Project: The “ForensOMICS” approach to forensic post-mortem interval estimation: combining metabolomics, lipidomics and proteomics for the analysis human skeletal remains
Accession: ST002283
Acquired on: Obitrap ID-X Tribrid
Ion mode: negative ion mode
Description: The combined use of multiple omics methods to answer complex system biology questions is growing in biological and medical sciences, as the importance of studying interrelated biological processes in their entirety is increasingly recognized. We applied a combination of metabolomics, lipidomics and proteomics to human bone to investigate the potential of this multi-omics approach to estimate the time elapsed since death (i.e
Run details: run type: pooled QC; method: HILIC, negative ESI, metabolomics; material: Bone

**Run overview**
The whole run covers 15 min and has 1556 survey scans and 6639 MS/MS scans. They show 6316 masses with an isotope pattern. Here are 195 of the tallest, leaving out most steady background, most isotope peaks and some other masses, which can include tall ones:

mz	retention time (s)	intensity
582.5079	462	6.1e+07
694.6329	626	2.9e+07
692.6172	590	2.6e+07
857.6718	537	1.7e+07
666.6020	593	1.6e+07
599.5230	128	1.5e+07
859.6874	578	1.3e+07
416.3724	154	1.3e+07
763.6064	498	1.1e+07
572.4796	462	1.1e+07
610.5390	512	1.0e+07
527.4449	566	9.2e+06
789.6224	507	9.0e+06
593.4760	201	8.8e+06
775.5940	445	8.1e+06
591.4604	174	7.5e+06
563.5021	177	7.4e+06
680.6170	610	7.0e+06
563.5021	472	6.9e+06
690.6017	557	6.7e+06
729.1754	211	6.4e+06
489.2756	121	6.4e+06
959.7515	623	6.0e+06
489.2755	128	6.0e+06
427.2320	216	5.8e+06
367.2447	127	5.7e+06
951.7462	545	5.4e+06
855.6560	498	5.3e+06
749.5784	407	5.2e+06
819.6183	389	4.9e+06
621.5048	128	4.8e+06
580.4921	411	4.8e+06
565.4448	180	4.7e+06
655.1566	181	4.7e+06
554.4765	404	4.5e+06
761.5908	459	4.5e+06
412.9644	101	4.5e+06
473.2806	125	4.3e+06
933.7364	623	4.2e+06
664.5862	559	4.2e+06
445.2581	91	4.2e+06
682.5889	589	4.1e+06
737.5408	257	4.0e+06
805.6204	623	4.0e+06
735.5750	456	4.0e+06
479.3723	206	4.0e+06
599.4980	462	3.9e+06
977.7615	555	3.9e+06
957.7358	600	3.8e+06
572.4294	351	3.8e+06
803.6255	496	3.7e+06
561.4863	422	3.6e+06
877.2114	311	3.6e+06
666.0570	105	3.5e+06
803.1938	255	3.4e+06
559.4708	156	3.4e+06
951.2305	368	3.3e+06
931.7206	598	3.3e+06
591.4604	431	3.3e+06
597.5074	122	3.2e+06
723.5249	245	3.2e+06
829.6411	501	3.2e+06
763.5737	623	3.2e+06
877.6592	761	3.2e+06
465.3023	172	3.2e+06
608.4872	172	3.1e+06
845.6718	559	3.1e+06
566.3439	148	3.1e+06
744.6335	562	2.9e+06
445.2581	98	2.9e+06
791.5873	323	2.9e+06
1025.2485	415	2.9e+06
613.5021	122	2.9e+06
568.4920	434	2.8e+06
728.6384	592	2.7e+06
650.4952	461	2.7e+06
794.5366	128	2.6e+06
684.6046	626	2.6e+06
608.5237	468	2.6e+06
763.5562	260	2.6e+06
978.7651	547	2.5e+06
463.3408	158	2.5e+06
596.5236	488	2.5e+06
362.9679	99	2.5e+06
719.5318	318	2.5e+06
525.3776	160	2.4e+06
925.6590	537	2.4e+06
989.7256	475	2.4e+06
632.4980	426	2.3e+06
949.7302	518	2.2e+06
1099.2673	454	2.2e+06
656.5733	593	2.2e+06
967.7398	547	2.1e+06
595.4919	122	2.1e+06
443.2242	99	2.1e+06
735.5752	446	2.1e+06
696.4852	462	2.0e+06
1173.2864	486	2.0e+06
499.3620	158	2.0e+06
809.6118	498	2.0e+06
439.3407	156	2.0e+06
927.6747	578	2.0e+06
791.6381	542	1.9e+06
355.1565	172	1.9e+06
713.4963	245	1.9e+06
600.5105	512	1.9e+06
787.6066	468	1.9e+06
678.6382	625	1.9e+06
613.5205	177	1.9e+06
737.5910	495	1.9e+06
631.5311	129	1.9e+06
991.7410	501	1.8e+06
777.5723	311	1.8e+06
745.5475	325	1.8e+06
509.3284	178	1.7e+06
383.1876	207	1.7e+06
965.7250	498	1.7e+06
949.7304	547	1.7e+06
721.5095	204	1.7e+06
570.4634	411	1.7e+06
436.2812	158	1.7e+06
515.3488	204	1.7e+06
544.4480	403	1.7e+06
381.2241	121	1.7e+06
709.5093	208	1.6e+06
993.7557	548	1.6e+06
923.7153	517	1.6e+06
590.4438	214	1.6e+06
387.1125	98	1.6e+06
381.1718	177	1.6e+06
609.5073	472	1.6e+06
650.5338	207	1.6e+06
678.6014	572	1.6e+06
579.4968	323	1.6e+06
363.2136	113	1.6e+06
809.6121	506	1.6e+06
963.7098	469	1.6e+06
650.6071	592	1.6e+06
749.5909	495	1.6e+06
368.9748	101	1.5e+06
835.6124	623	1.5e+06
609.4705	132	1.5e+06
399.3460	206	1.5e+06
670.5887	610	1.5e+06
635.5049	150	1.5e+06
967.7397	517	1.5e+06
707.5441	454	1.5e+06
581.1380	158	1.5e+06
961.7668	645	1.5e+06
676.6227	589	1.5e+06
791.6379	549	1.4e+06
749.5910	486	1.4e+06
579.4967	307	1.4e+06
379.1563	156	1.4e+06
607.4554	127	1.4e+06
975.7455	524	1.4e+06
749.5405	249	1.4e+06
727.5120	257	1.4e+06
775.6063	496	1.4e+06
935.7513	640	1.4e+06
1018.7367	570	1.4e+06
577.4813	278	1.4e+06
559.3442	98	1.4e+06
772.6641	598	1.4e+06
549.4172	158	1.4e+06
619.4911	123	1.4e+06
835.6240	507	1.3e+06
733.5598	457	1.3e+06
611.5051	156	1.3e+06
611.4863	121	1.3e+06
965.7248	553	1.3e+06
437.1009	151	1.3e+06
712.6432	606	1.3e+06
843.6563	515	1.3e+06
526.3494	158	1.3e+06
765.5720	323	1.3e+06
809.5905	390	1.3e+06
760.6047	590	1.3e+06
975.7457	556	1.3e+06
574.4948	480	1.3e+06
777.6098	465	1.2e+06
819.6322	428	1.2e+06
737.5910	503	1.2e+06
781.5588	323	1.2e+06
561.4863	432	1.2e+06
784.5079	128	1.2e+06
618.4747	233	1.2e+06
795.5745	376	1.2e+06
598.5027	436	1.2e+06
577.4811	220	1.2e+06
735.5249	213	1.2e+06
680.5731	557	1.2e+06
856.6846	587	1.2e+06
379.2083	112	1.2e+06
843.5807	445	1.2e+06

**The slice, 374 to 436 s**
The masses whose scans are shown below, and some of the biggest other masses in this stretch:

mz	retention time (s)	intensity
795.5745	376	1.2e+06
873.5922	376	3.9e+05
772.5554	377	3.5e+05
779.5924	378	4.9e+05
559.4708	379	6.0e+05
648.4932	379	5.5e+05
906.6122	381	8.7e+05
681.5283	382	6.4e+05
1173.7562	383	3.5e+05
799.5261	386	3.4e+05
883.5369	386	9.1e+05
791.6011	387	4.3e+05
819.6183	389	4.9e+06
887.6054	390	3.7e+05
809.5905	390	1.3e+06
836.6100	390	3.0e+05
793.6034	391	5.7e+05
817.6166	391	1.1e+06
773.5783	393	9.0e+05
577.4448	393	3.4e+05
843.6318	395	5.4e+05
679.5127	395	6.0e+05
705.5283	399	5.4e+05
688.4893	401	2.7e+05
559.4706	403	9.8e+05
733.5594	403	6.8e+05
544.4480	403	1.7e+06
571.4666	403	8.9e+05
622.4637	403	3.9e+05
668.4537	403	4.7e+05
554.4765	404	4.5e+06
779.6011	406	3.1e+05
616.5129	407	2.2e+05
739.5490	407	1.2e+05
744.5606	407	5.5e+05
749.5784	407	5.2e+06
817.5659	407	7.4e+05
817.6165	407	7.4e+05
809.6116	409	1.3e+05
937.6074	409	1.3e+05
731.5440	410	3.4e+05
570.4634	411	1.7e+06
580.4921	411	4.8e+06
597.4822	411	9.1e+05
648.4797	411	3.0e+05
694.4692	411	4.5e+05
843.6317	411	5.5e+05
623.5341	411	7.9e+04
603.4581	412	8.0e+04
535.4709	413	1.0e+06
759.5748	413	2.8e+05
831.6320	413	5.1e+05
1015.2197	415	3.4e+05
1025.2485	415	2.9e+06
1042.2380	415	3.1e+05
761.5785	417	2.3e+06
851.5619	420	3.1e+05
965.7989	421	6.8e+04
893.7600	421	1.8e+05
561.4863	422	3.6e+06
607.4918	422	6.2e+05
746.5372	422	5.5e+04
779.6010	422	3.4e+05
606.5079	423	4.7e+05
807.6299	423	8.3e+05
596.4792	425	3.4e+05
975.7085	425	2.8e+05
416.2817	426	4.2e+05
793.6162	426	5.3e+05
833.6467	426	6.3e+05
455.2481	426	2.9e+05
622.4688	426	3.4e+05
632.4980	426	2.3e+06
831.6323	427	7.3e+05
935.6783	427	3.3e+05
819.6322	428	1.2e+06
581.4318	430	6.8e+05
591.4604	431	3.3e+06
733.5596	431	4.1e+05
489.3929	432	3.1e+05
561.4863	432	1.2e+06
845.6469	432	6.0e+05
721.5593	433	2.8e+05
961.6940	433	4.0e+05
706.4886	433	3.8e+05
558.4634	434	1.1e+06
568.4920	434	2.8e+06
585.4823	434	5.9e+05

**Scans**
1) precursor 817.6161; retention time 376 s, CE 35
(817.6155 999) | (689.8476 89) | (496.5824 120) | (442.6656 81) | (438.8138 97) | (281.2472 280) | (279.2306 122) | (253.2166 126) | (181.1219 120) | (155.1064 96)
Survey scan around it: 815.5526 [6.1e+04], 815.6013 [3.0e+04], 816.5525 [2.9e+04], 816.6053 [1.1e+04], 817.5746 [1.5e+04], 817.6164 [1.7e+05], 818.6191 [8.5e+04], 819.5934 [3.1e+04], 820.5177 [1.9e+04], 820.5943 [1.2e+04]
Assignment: Tentative composition C49H85O9-. A better scan would help confirm this.

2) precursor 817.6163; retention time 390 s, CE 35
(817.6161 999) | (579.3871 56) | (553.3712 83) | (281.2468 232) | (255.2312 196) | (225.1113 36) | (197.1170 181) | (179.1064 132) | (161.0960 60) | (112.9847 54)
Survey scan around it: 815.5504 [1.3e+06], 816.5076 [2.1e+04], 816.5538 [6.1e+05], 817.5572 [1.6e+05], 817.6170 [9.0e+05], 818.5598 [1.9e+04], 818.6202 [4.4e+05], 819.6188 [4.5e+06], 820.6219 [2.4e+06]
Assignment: Fragments: 553.3712 C31H53O8-, 281.2468 C18H33O2-, 255.2312 C16H31O2-, 197.1170 C11H17O3-, 179.1064 C11H15O2-, 161.0960 C11H13O-. Tentative composition C49H85O9-.

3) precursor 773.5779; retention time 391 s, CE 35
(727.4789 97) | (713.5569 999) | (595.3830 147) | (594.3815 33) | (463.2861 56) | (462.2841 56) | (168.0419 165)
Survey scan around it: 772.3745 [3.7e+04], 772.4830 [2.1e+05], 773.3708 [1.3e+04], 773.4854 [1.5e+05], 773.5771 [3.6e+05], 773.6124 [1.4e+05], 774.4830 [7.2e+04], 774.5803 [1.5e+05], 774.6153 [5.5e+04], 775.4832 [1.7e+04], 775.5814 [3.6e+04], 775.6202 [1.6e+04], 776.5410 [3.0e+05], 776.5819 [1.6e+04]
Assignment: Peaks explained: 713.5569 C40H78N2O6P-, 168.0419 C4H11NO4P-. SM 36:2;O2, C41H81N2O6P, [M+HCOO]-; sphingomyelin by its class-specific fragments. Only the total of carbons and double bonds is known.

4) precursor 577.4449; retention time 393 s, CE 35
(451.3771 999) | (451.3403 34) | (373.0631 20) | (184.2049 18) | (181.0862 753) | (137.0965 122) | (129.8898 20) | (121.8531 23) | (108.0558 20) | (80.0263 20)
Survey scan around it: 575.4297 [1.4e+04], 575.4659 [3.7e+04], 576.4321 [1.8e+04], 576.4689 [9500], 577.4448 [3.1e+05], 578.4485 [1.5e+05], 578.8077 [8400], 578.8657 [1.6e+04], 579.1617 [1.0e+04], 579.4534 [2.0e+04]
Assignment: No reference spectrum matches. No confident formula.

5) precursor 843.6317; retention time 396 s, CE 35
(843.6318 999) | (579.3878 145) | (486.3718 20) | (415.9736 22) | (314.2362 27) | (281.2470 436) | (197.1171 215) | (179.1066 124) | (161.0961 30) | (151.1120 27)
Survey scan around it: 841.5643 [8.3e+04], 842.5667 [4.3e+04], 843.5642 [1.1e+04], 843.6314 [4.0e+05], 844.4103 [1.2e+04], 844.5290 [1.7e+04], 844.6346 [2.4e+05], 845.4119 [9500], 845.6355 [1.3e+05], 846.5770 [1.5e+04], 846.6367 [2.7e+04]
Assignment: Fragments: 579.3878 C33H55O8-, 281.2470 C18H33O2-, 197.1171 C11H17O3-, 179.1066 C11H15O2-. Tentative composition C51H87O9-.

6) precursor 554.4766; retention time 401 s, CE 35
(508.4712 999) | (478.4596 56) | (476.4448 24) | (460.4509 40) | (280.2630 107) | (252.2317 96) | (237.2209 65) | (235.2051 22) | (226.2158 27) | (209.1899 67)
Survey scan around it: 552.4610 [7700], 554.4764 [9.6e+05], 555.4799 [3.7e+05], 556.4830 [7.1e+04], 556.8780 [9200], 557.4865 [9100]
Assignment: Assigned ions: 508.4712 C32H62NO3-, 478.4596 C31H60NO2-, 280.2630 C18H34NO-, 252.2317 C16H30NO-, 237.2209 C16H29O-, 209.1899 C14H25O-. The ion is C33H64NO5-. Class: Sphingolipids.

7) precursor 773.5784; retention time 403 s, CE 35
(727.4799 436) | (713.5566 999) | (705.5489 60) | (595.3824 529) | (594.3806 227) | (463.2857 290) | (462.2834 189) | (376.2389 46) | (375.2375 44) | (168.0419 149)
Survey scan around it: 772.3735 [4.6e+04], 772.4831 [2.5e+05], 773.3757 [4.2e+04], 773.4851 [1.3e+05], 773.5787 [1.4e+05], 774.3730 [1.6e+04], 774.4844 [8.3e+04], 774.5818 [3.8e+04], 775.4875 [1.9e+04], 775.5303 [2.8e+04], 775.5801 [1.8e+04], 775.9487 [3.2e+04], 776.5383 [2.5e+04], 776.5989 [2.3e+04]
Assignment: Fragment formulas: 713.5566 C40H78N2O6P-, 705.5489 C38H78N2O7P-, 463.2857 C23H44O7P-, 168.0419 C4H11NO4P-. [M+HCOO]- of SM 36:2;O2, C41H81N2O6P.

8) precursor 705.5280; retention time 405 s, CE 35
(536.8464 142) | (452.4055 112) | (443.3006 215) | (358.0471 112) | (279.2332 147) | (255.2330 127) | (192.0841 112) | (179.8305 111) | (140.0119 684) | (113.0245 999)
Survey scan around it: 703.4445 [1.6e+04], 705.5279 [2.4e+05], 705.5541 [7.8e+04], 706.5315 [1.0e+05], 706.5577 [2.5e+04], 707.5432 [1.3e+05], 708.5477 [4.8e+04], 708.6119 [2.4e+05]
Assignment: Tentative composition C42H73O8-.

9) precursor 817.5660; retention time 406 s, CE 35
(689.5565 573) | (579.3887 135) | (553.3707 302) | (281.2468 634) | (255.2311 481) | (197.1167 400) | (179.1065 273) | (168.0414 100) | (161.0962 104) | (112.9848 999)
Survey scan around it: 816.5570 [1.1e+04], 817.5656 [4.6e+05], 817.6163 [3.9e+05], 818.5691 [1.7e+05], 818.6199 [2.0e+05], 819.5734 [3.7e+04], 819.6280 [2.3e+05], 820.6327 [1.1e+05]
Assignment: The ion is C41H83N2NaO10P-. This ion alone may not settle the call.

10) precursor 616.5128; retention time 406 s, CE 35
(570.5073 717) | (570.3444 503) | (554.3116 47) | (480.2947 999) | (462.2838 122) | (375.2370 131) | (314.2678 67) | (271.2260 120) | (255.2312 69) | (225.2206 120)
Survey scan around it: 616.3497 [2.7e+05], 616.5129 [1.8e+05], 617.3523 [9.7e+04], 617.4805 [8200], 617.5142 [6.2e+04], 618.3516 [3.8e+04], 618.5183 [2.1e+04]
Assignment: Fragments: 570.5073 C34H68NO5-, 375.2370 C19H35O7-, 314.2678 C18H36NO3-, 271.2260 C16H31O3-, 255.2312 C16H31O2-, 225.2206 C15H29O-. The ion is C35H70NO7-. Some main peaks are unassigned, so the spectrum may be mixed. The spectrum may be mixed.

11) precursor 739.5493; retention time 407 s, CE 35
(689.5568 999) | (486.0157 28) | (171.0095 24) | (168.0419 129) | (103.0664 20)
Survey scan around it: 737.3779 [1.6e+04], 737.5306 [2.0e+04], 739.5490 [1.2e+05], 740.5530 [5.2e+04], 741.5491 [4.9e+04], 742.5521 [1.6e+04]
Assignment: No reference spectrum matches. Ranked ion formulas (unconfirmed): C39H80O10P- 0.42; C39H81ClN2O6P- 0.22.

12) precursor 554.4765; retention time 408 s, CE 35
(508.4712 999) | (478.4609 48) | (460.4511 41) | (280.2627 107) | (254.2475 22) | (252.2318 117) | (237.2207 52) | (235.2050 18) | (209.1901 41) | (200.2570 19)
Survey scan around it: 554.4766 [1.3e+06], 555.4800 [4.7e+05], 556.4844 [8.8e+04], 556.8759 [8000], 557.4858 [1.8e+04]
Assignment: Peaks explained: 508.4712 C32H62NO3-, 252.2318 C16H30NO-. The ion is C33H64NO5-. Class: Sphingolipids.

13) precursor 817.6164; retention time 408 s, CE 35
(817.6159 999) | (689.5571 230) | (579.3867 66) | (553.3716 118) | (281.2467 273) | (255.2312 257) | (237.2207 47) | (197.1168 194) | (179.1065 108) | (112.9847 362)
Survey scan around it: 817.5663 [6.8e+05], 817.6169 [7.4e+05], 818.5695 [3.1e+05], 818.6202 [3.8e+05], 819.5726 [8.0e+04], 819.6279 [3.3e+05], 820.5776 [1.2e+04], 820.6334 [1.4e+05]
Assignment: Tentative composition C49H85O9-. A better scan would help confirm this.

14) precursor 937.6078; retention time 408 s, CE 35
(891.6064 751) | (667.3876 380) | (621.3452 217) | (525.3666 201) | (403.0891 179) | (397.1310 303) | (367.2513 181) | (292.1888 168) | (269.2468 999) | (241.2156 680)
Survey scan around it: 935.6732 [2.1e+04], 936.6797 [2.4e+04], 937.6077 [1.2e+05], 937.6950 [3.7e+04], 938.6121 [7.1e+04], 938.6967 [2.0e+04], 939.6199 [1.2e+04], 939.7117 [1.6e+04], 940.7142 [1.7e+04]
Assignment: Assigned product ions: 891.6064 C47H87O15-, 269.2468 C17H33O2-. Likely formula C47H88O15 ([M+HCOO]-, ion C48H89O17-).
Ranked candidates for C47H88O15 [M+HCOO]-: CCC(C)CCCCCCCCCCCCC(=O)OCC(O)COC1OC(COC(=O)CCCCCCCCCCC(C)CC)C(O)C(OC2OC(CO)C(O)C(O)C2O)C1O: 46% | CCCCCCCCCCCCCCCCC(=O)OCC(O)COC1OC(COC(=O)CCCCCCCCCCCCCC)C(O)C(OC2OC(CO)C(O)C(O)C2O)C1O: 8% | something else: 46%

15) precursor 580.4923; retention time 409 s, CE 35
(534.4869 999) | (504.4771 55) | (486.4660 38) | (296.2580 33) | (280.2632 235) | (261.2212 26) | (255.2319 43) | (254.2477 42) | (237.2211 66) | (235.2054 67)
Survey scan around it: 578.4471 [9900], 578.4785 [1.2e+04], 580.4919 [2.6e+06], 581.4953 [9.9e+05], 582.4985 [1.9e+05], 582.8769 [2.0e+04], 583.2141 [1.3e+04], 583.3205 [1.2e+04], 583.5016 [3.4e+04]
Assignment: Assigned ions: 534.4869 C34H64NO3-, 280.2632 C18H34NO-, 235.2054 C16H27O-. The ion is C35H66NO5-. Class: Fatty Acyls.

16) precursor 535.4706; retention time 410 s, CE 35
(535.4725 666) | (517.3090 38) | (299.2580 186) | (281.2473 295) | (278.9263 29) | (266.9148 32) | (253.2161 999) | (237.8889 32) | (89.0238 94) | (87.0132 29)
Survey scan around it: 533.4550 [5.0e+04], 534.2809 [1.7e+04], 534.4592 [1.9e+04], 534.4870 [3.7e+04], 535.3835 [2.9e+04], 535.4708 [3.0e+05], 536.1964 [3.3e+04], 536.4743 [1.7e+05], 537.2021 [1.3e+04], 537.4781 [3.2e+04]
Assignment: Peaks explained: 281.2473 C18H33O2-, 253.2161 C16H29O2-. The ion is C34H63O4-. Class: Fatty Acyls.

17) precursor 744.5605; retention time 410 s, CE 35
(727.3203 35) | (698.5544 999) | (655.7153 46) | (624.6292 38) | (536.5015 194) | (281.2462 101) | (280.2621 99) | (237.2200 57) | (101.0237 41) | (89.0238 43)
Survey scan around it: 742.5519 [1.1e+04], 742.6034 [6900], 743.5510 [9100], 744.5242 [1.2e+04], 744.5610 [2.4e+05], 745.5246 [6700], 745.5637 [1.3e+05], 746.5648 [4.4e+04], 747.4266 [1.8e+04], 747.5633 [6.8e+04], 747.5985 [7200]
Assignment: Fragment formulas: 698.5544 C40H76NO8-, 536.5015 C34H66NO3-, 281.2462 C18H33O2-. The ion is C41H78NO10-. Class: Sphingolipids.

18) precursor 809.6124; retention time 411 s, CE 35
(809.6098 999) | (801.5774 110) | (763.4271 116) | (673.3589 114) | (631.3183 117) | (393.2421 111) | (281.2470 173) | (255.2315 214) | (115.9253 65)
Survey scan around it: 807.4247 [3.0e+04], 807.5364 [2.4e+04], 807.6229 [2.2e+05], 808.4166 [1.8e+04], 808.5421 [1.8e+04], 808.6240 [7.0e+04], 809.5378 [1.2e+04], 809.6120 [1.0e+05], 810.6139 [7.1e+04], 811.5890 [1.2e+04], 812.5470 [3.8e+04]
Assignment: Tentative composition C47H85O10-. A better scan would help confirm this.

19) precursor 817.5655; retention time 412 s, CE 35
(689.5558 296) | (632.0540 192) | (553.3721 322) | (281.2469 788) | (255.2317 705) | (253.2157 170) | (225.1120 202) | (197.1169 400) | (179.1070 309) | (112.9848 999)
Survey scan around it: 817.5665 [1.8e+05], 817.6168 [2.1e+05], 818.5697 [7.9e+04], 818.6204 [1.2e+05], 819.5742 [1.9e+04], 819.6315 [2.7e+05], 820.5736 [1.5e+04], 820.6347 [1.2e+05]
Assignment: The ion is C41H83N2NaO10P-. This ion alone may not settle the call.

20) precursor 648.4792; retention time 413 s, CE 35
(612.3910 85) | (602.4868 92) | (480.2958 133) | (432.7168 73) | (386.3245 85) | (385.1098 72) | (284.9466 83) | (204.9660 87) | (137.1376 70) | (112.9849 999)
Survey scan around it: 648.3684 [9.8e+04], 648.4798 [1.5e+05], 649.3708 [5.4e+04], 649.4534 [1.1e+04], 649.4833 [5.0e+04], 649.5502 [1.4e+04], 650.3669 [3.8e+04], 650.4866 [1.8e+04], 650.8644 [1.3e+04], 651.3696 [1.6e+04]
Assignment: Elutes with scan 15, and together they fit one molecule, C34H65NO3, as [M+HCOO]- there and [M+HCOO+HCOONa]- here. That would make the ion C36H67NNaO7-.

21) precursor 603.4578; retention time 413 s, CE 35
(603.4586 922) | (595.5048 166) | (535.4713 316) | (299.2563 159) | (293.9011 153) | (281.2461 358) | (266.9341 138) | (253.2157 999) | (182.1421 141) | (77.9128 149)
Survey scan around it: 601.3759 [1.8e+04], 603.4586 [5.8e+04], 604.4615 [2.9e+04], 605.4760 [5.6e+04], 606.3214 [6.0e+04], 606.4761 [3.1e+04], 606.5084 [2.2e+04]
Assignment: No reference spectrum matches. Ranked ion formulas (unconfirmed): C32H63N2O8- 0.11.

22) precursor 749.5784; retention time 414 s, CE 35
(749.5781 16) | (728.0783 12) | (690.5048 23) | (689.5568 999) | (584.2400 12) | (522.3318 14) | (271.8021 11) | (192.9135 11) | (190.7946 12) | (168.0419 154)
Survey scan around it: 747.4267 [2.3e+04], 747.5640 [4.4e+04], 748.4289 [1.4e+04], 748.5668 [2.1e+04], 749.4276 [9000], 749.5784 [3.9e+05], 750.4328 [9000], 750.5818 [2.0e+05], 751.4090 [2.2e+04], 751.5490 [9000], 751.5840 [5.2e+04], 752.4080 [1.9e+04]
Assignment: Assigned product ions: 689.5568 C38H78N2O6P-, 168.0419 C4H11NO4P-. sphingomyelin; SM 34:0;O2; C39H81N2O6P; [M+HCOO]-.

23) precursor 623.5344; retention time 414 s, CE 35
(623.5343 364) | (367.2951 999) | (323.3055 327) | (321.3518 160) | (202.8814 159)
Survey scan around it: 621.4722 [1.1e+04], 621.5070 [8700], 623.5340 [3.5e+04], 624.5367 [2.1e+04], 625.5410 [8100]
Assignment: Assigned ions: 367.2951 C21H39N2O3-, 323.3055 C20H39N2O-, 321.3518 C23H45-. Likely formula C37H72N2O5 ([M-H]-, ion C37H71N2O5-). Class: Carboxylic acids and derivatives.
Ranked candidates for C37H72N2O5 [M-H]-: CCCCCCCCCCCCCCCC(=O)OC(CCCCCCCCCCCCC)CC(=O)NC(CCCN)C(=O)O: 35% | CCCCCCCCCCCCCCCC(=O)OC(CCCCCCCC)CCCCCCC(=O)NC(CCCN)C(=O)O: 21% | something else: 44%

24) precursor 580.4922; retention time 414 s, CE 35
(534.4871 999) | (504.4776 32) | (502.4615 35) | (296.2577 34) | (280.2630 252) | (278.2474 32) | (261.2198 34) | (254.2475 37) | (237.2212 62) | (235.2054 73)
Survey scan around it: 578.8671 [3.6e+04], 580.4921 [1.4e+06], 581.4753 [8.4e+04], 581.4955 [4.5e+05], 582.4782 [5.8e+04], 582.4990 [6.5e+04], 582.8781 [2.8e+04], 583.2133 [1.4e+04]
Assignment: Assigned ions: 534.4871 C34H64NO3-, 280.2630 C18H34NO-, 237.2212 C16H29O-, 235.2054 C16H27O-. The ion is C35H66NO5-. Class: Fatty Acyls.

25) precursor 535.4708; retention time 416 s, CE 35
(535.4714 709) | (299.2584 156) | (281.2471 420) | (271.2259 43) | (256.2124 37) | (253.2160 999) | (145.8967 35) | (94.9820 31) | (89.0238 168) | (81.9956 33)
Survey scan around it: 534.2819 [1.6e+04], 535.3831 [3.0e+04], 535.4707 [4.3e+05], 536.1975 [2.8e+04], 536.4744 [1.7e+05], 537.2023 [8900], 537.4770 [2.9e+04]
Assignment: Fragment formulas: 281.2471 C18H33O2-, 253.2160 C16H29O2-. The ion is C34H63O4-. Class: Fatty Acyls.

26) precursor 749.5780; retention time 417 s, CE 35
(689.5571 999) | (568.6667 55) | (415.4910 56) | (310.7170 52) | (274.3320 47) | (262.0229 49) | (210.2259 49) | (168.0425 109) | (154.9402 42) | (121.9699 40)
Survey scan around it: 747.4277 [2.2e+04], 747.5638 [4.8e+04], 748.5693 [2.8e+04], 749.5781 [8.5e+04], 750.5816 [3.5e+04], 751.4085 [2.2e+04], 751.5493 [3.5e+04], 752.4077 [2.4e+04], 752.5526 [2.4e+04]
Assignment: Fragments: 689.5571 C38H78N2O6P-, 168.0425 C4H11NO4P-. SM 34:0;O2, C39H81N2O6P, [M+HCOO]-; sphingomyelin by its class-specific fragments.

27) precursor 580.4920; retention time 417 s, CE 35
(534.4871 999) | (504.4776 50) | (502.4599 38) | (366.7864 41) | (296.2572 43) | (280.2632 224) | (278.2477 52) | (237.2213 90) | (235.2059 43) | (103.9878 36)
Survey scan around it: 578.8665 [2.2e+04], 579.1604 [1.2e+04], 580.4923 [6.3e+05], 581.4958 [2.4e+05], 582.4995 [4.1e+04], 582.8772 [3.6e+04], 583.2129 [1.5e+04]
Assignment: Assigned ions: 534.4871 C34H64NO3-, 280.2632 C18H34NO-, 278.2477 C18H32NO-, 237.2213 C16H29O-. The ion is C35H66NO5-. Class: Fatty Acyls.

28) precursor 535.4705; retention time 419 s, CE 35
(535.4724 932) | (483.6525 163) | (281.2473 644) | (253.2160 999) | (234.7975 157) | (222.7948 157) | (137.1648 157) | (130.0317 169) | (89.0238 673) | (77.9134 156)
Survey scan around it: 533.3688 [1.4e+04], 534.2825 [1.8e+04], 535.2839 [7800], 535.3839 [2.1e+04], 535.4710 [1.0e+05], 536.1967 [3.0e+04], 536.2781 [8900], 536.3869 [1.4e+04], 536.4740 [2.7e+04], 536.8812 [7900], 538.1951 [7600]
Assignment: Assigned ions: 281.2473 C18H33O2-, 253.2160 C16H29O2-, 89.0238 C3H5O3-. The ion is C34H63O4-. Class: Fatty Acyls.

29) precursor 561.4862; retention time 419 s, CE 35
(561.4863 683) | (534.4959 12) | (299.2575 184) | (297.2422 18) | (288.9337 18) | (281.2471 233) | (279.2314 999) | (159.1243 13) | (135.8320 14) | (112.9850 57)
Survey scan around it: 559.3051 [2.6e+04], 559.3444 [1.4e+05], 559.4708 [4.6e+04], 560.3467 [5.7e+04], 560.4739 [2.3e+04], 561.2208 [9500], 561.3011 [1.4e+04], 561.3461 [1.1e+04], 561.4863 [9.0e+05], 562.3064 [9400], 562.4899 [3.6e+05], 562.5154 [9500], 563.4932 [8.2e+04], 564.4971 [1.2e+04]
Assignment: Peaks explained: 281.2471 C18H33O2-, 279.2314 C18H31O2-. The ion is C36H65O4-. Class: Fatty Acyls.

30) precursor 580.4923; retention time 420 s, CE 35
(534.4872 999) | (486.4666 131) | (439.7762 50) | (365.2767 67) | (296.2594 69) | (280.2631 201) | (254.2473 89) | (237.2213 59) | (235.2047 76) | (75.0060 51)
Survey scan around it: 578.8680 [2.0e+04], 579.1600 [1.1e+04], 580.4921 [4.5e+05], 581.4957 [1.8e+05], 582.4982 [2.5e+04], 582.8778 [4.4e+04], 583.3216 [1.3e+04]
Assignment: Peaks explained: 534.4872 C34H64NO3-, 486.4666 C33H60NO-, 280.2631 C18H34NO-, 254.2473 C16H32NO-. The ion is C35H66NO5-.

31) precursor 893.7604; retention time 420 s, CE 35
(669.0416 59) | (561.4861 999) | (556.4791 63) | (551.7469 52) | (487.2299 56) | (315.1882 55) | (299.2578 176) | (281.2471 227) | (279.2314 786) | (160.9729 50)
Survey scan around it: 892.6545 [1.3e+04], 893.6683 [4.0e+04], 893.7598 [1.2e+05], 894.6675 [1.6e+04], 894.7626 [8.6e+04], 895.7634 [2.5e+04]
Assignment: Assigned product ions: 561.4861 C36H65O4-, 299.2578 C18H35O3-, 281.2471 C18H33O2-, 279.2314 C18H31O2-. Tentative composition C58H101O6-.

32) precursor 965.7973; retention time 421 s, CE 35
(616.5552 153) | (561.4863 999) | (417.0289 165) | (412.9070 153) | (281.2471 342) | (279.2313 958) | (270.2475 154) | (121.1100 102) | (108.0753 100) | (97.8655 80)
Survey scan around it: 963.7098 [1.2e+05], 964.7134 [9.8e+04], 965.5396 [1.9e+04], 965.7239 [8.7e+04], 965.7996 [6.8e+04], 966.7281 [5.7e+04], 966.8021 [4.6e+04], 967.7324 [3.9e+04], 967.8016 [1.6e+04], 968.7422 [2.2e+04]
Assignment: Tentative composition C65H105O5-. The spectrum may be mixed.

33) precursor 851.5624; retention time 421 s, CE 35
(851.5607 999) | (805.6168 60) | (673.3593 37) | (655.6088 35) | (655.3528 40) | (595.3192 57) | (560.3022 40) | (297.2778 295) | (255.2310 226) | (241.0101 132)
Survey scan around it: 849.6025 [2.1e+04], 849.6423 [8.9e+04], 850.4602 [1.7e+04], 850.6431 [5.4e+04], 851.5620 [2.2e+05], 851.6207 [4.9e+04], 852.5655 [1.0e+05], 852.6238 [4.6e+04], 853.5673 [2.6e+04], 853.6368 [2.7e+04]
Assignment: Assigned ions: 297.2778 C19H37O2-, 255.2310 C16H31O2-. PI 16:0_19:0, C44H85O13P, [M-H]-; phosphatidylinositol by its class-specific fragments.

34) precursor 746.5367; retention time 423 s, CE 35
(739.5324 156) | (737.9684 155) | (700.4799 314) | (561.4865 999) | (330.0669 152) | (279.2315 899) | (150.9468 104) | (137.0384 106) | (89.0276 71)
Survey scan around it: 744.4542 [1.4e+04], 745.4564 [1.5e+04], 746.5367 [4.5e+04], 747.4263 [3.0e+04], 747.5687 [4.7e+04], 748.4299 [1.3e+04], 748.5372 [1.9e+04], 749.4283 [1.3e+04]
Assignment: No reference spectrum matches. Ranked ion formulas (unconfirmed): C40H76NO11- 0.13.

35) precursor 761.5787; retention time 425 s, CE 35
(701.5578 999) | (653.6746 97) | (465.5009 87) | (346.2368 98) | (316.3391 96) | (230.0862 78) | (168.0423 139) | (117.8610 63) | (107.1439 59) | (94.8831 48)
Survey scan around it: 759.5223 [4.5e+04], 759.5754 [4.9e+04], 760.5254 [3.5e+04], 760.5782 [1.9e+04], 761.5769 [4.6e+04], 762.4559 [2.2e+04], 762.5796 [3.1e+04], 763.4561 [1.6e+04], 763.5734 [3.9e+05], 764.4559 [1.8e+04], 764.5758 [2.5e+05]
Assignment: Lipid: SM 35:1;O2 (C40H81N2O6P, [M+HCOO]-).

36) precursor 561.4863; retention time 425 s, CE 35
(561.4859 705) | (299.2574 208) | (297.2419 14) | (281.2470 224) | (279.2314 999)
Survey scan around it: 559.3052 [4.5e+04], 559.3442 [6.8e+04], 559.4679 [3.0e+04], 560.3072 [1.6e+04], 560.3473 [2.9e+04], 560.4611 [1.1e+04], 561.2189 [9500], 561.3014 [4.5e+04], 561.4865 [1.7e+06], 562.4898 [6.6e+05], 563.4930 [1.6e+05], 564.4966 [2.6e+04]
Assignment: Assigned ions: 299.2574 C18H35O3-, 281.2470 C18H33O2-, 279.2314 C18H31O2-. The ion is C36H65O4-. Class: Fatty Acyls.

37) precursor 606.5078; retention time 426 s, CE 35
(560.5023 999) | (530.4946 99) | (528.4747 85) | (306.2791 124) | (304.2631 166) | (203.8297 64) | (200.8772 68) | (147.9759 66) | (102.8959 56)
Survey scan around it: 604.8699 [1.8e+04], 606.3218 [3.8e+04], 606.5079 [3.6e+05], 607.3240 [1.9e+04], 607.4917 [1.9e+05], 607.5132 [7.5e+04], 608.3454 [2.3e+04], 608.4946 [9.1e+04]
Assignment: Fragments: 560.5023 C36H66NO3-, 530.4946 C35H64NO2-, 306.2791 C20H36NO-, 304.2631 C20H34NO-. The ion is C37H68NO5-.

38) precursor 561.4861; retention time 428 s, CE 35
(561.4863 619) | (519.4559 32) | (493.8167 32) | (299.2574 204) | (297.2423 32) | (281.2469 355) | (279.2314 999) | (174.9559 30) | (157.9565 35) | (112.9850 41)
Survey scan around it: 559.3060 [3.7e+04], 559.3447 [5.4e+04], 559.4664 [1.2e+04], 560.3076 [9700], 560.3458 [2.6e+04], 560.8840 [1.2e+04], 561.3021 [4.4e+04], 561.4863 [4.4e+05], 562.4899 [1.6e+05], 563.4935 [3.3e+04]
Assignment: Peaks explained: 299.2574 C18H35O3-, 281.2469 C18H33O2-, 279.2314 C18H31O2-. The ion is C36H65O4-. Class: Fatty Acyls.

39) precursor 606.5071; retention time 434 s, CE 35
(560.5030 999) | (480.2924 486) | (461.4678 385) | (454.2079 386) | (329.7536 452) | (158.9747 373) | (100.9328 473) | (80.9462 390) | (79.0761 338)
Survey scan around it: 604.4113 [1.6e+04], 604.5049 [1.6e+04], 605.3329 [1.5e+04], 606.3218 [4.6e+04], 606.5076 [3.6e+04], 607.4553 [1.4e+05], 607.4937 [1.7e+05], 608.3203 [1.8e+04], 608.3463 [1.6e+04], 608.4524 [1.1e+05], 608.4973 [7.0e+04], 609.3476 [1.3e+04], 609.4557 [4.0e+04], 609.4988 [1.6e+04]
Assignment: Fragments: 560.5030 C36H66NO3-, 461.4678 C32H61O-. Tentative composition C37H68NO5-. Some main peaks are unassigned, so the spectrum may be mixed. The spectrum may be mixed.

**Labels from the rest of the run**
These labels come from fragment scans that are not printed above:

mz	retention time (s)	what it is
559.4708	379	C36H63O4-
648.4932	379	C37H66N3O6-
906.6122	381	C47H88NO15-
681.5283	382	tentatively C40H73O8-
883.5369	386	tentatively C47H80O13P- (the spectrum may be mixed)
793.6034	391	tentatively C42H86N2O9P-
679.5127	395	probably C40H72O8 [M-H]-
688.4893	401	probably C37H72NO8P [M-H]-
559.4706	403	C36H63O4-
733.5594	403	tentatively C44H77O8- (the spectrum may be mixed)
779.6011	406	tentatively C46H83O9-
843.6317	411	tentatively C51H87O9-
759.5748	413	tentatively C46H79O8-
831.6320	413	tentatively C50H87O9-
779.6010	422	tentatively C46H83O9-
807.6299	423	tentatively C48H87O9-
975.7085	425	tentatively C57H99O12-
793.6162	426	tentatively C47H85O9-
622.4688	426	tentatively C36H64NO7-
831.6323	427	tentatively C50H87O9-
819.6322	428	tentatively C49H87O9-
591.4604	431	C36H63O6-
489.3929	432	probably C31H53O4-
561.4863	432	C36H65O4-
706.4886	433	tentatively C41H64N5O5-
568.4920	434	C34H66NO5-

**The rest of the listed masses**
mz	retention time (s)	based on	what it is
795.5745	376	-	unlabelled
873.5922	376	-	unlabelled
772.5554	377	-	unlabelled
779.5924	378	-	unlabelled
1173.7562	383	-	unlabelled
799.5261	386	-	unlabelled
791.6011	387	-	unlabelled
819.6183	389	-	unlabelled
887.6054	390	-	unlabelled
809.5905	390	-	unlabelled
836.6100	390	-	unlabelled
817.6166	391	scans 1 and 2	tentatively C49H85O9-
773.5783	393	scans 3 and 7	SM 36:2;O2, C41H81N2O6P [M+HCOO]-
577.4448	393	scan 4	unlabelled
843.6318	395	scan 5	tentatively C51H87O9-
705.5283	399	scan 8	tentatively C42H73O8-
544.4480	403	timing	probably [M+Cl]- of the molecule that gives 554.4765 (C32H63NO3)
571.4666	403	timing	probably [M+NO3]- of the molecule that gives 554.4765 (C32H63NO3)
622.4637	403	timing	probably [M+HCOO+HCOONa]- of the molecule that gives 554.4765 (C32H63NO3)
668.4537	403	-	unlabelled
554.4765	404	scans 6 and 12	C33H64NO5-, which with 544.4480, 571.4666 and 622.4637 fits [M+HCOO]- of C32H63NO3
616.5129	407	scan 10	probably C35H70NO7- (the spectrum may be mixed)
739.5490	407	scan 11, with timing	probably [M+Cl]- of the molecule that gives 749.5784 (SM 34:0;O2)
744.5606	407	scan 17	C41H78NO10-
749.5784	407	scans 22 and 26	SM 34:0;O2, C39H81N2O6P [M+HCOO]-
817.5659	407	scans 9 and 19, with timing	probably [M+HCOO+HCOONa]- of the molecule that gives 749.5784 (SM 34:0;O2)
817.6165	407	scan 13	tentatively C49H85O9-
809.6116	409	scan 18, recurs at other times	tentatively C47H85O10- (perhaps background, or a peak's tail)
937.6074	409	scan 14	probably C47H88O15 [M+HCOO]-
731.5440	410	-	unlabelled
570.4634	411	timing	probably [M+Cl]- of the molecule that gives 580.4921 (C34H65NO3)
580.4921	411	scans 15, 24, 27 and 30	C35H66NO5-, which with 570.4634, 597.4822 and 648.4797 fits [M+HCOO]- of C34H65NO3
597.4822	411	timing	probably [M+NO3]- of the molecule that gives 580.4921 (C34H65NO3)
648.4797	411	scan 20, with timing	probably [M+HCOO+HCOONa]- of the molecule that gives 580.4921 (C34H65NO3)
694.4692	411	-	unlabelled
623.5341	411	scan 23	probably C37H72N2O5 [M-H]-
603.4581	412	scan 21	unlabelled
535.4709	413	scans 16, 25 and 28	C34H63O4-
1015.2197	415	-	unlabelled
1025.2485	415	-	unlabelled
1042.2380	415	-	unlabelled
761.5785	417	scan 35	SM 35:1;O2, C40H81N2O6P [M+HCOO]-
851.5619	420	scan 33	PI 16:0_19:0, C44H85O13P [M-H]-
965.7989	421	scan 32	tentatively C65H105O5- (the spectrum may be mixed)
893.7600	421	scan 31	tentatively C58H101O6-
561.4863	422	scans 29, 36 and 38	C36H65O4-
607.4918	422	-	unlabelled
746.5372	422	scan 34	unlabelled
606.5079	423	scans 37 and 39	C37H68NO5-
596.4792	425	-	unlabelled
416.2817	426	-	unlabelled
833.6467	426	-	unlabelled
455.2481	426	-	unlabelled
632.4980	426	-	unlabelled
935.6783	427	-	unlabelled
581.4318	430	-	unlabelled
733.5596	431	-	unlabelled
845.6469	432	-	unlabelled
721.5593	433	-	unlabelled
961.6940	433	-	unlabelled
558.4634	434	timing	probably [M+Cl]- of the molecule that gives 568.4920 (C33H65NO3)
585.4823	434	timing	probably [M+NO3]- of the molecule that gives 568.4920 (C33H65NO3)

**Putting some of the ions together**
- At 404 s, 4 masses probably come from one molecule, C32H63NO3: 554.4765 [M+HCOO]-, 544.4480 [M+Cl]-, 571.4666 [M+NO3]- and 622.4637 [M+HCOO+HCOONa]-.
- At 407 s, 3 masses probably come from one molecule, SM 34:0;O2 (C39H81N2O6P): 749.5784 [M+HCOO]-, 739.5490 [M+Cl]- and 817.5659 [M+HCOO+HCOONa]-.
- At 411 s, 4 masses probably come from one molecule, C34H65NO3: 580.4921 [M+HCOO]-, 570.4634 [M+Cl]-, 597.4822 [M+NO3]- and 648.4797 [M+HCOO+HCOONa]-.
- At 434 s, 3 masses probably come from one molecule, C33H65NO3: 568.4920 [M+HCOO]-, 558.4634 [M+Cl]- and 585.4823 [M+NO3]-.